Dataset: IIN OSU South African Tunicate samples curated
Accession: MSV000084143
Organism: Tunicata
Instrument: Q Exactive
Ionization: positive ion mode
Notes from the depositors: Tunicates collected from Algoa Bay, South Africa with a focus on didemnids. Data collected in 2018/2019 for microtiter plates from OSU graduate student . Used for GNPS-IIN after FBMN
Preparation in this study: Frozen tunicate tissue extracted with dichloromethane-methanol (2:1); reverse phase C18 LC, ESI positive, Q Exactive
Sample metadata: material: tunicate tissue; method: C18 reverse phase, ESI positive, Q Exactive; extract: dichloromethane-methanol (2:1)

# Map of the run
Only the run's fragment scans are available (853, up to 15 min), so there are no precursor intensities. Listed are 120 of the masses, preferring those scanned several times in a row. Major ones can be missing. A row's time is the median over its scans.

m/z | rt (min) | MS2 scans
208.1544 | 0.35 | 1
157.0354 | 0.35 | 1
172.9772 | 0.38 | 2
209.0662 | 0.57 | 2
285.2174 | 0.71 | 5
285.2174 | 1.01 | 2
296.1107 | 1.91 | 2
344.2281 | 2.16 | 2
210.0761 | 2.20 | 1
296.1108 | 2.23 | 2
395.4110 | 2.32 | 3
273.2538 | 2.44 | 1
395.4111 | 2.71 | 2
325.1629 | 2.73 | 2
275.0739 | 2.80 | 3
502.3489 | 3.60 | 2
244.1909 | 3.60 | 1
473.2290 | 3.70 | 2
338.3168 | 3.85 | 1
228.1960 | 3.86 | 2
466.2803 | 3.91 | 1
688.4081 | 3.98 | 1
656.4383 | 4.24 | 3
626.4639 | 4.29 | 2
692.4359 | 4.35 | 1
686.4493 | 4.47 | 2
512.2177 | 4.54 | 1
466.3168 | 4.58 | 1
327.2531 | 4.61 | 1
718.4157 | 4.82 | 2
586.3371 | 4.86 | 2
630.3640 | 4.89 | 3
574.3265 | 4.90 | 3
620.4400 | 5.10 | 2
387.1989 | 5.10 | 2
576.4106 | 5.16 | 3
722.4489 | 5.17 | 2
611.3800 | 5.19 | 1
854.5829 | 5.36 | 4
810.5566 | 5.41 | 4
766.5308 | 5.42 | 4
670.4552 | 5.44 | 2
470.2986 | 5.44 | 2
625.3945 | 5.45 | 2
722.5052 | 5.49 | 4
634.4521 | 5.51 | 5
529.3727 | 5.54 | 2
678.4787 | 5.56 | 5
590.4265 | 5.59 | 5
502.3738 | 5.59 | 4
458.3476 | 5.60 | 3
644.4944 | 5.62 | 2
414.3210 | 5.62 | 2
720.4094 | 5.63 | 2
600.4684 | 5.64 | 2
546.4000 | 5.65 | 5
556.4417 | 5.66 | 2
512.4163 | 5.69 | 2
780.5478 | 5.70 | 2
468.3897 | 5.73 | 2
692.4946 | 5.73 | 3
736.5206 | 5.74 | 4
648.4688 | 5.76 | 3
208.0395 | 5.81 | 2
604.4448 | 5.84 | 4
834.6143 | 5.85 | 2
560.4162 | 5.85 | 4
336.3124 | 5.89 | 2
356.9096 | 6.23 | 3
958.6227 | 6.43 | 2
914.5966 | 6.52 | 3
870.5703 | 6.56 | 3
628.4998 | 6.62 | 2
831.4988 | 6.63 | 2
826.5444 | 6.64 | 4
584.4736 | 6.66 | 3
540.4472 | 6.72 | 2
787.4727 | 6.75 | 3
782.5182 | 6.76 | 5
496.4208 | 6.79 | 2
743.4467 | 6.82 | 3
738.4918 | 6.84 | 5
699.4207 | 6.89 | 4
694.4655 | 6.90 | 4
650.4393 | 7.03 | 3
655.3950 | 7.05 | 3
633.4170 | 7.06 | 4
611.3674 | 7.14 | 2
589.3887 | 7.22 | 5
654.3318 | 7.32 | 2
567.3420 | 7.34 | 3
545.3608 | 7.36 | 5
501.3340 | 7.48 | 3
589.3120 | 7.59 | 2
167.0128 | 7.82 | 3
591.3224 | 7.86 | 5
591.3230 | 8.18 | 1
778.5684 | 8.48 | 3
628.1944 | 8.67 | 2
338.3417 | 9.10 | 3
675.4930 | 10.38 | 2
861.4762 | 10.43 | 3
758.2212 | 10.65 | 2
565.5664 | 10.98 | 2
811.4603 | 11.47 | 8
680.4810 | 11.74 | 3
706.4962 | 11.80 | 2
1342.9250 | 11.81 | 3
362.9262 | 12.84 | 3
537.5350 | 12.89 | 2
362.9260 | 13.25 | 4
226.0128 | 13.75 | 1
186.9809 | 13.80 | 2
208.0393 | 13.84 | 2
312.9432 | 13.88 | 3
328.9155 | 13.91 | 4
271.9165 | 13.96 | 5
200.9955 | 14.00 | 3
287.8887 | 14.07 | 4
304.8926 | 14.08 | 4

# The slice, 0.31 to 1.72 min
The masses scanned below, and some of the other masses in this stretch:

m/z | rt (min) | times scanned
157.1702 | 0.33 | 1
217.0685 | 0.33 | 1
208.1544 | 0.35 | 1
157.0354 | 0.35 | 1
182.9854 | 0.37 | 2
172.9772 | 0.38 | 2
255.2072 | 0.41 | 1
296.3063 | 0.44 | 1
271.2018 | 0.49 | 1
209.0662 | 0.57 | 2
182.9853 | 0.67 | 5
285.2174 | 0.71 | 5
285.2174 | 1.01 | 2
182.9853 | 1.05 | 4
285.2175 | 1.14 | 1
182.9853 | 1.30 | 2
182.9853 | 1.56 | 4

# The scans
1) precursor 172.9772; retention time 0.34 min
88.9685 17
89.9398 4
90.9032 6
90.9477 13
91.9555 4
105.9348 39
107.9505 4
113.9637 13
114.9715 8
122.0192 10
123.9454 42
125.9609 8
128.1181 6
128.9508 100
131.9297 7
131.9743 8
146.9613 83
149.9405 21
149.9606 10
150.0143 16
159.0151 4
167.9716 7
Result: Likely inorganic or metal-containing ion.

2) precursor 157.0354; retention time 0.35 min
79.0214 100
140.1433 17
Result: Ion formula probably C4H13O2S2+.
Peaks: 79.0214: C2H7OS+

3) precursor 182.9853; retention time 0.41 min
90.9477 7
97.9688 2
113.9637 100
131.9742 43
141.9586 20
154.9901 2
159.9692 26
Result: Likely inorganic or metal-containing ion.

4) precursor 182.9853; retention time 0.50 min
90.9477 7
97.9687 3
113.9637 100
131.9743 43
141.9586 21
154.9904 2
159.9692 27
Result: Likely inorganic or metal-containing ion.

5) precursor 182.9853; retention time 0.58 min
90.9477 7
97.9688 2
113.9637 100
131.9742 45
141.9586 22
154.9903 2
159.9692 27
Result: Likely inorganic or metal-containing ion.

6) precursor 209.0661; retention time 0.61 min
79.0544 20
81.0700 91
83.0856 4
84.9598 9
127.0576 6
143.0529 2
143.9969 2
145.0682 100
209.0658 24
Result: Ion C8H17O2S2+, likely [M+H]+ of C8H16O2S2; structure open.
Peaks: 79.0544: C6H7+ | 81.0700: C6H9+ | 83.0856: C6H11+ | 127.0576: C7H11S+ | 145.0682: C7H13OS+ | 209.0658: C8H17O2S2+ (precursor)

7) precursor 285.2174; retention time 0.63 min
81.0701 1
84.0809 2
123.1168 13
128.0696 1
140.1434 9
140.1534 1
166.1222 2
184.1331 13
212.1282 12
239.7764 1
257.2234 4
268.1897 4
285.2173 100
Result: Ion formula probably C15H29N2O3+.
Peaks: 81.0701: C6H9+ | 84.0809: C5H10N+ | 123.1168: C9H15+ | 140.1434: C9H18N+ | 166.1222: C10H16NO+ | 184.1331: C10H18NO2+ | 212.1282: C11H18NO3+ | 257.2234: C14H29N2O2+ | 268.1897: C15H26NO3+ | 285.2173: C15H29N2O3+ (precursor)

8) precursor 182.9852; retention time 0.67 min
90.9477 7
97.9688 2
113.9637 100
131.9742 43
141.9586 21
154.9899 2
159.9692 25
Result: Likely inorganic or metal-containing ion.

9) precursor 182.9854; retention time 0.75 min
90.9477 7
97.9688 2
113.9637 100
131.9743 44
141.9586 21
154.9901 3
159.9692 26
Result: Likely inorganic or metal-containing ion.

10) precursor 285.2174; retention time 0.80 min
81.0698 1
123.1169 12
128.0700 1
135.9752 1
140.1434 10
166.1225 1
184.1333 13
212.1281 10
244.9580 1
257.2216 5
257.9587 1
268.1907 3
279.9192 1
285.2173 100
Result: Ion formula probably C15H29N2O3+.
Peaks: 81.0698: C6H9+ | 123.1169: C9H15+ | 128.0700: C6H10NO2+ | 140.1434: C9H18N+ | 166.1225: C10H16NO+ | 184.1333: C10H18NO2+ | 212.1281: C11H18NO3+ | 257.2216: C14H29N2O2+ | 268.1907: C15H26NO3+ | 285.2173: C15H29N2O3+ (precursor)

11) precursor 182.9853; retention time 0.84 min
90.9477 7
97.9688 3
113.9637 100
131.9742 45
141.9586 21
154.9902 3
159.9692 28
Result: Likely inorganic or metal-containing ion.

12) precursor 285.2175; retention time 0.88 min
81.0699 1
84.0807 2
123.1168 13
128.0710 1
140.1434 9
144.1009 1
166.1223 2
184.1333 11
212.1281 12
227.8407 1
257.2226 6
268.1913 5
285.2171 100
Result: Ion formula probably C15H29N2O3+.
Peaks: 81.0699: C6H9+ | 84.0807: C5H10N+ | 123.1168: C9H15+ | 128.0710: C6H10NO2+ | 140.1434: C9H18N+ | 144.1009: C7H14NO2+ | 166.1223: C10H16NO+ | 184.1333: C10H18NO2+ | 212.1281: C11H18NO3+ | 257.2226: C14H29N2O2+ | 268.1913: C15H26NO3+ | 285.2171: C15H29N2O3+ (precursor)

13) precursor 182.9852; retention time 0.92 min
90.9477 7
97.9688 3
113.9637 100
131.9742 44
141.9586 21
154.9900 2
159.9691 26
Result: Likely inorganic or metal-containing ion.

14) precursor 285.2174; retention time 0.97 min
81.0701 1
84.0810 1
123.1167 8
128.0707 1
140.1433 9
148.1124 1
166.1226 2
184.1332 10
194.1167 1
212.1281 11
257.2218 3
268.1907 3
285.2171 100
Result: Ion formula probably C15H29N2O3+.
Peaks: 81.0701: C6H9+ | 84.0810: C5H10N+ | 123.1167: C9H15+ | 128.0707: C6H10NO2+ | 140.1433: C9H18N+ | 148.1124: C10H14N+ | 166.1226: C10H16NO+ | 184.1332: C10H18NO2+ | 212.1281: C11H18NO3+ | 257.2218: C14H29N2O2+ | 268.1907: C15H26NO3+ | 285.2171: C15H29N2O3+ (precursor)

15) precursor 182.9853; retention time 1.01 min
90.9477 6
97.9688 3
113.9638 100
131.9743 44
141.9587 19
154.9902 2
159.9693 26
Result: Likely inorganic or metal-containing ion.

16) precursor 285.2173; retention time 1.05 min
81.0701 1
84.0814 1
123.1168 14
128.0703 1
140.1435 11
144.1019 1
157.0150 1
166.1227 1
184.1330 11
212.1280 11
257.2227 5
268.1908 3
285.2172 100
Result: Ion formula probably C15H29N2O3+.
Peaks: 81.0701: C6H9+ | 84.0814: C5H10N+ | 123.1168: C9H15+ | 128.0703: C6H10NO2+ | 140.1435: C9H18N+ | 144.1019: C7H14NO2+ | 166.1227: C10H16NO+ | 184.1330: C10H18NO2+ | 212.1280: C11H18NO3+ | 257.2227: C14H29N2O2+ | 268.1908: C15H26NO3+ | 285.2172: C15H29N2O3+ (precursor)

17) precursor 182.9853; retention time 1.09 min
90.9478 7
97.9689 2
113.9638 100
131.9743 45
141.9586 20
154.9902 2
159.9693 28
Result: Likely inorganic or metal-containing ion.

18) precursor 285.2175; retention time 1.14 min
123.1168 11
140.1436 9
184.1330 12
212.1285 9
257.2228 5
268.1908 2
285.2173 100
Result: Ion formula probably C15H29N2O3+.
Peaks: 123.1168: C9H15+ | 140.1436: C9H18N+ | 184.1330: C10H18NO2+ | 212.1285: C11H18NO3+ | 257.2228: C14H29N2O2+ | 268.1908: C15H26NO3+ | 285.2173: C15H29N2O3+ (precursor)

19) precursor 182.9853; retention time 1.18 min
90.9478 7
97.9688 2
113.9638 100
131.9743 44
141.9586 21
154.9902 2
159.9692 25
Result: Likely inorganic or metal-containing ion.

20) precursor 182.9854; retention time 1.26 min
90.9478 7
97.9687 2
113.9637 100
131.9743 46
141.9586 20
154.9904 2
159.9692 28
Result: Likely inorganic or metal-containing ion.

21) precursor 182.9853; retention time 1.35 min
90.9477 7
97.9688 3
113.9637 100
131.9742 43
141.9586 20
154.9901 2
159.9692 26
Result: Likely inorganic or metal-containing ion.

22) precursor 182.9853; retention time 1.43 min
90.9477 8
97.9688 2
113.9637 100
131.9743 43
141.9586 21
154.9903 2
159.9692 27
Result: Likely inorganic or metal-containing ion.

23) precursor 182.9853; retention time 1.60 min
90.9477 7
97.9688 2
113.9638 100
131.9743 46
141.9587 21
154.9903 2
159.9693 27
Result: Likely inorganic or metal-containing ion.

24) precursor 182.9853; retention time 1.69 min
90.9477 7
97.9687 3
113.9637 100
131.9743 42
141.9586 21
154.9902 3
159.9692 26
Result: Likely inorganic or metal-containing ion.

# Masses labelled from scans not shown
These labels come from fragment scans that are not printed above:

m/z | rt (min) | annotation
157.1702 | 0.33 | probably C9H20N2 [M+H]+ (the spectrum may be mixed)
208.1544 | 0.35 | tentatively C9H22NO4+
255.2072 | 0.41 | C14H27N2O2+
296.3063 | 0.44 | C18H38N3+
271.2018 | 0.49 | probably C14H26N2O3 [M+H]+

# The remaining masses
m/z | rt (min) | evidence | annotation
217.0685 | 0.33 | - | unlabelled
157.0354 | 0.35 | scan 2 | tentatively C4H13O2S2+
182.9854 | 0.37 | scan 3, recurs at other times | probably an inorganic or metal-containing ion (perhaps background, or a peak's tail)
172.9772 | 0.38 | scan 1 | probably an inorganic or metal-containing ion
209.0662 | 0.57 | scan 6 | probably C8H16O2S2 [M+H]+
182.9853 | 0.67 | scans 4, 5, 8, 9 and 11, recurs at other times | probably an inorganic or metal-containing ion (perhaps background, or a peak's tail)
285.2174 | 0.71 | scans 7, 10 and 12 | tentatively C15H29N2O3+
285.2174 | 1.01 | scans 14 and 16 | tentatively C15H29N2O3+
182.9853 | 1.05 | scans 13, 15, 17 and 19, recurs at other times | probably an inorganic or metal-containing ion (perhaps background, or a peak's tail)
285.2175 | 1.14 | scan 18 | tentatively C15H29N2O3+
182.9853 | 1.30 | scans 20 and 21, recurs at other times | probably an inorganic or metal-containing ion (perhaps background, or a peak's tail)
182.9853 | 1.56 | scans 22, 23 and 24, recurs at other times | probably an inorganic or metal-containing ion (perhaps background, or a peak's tail)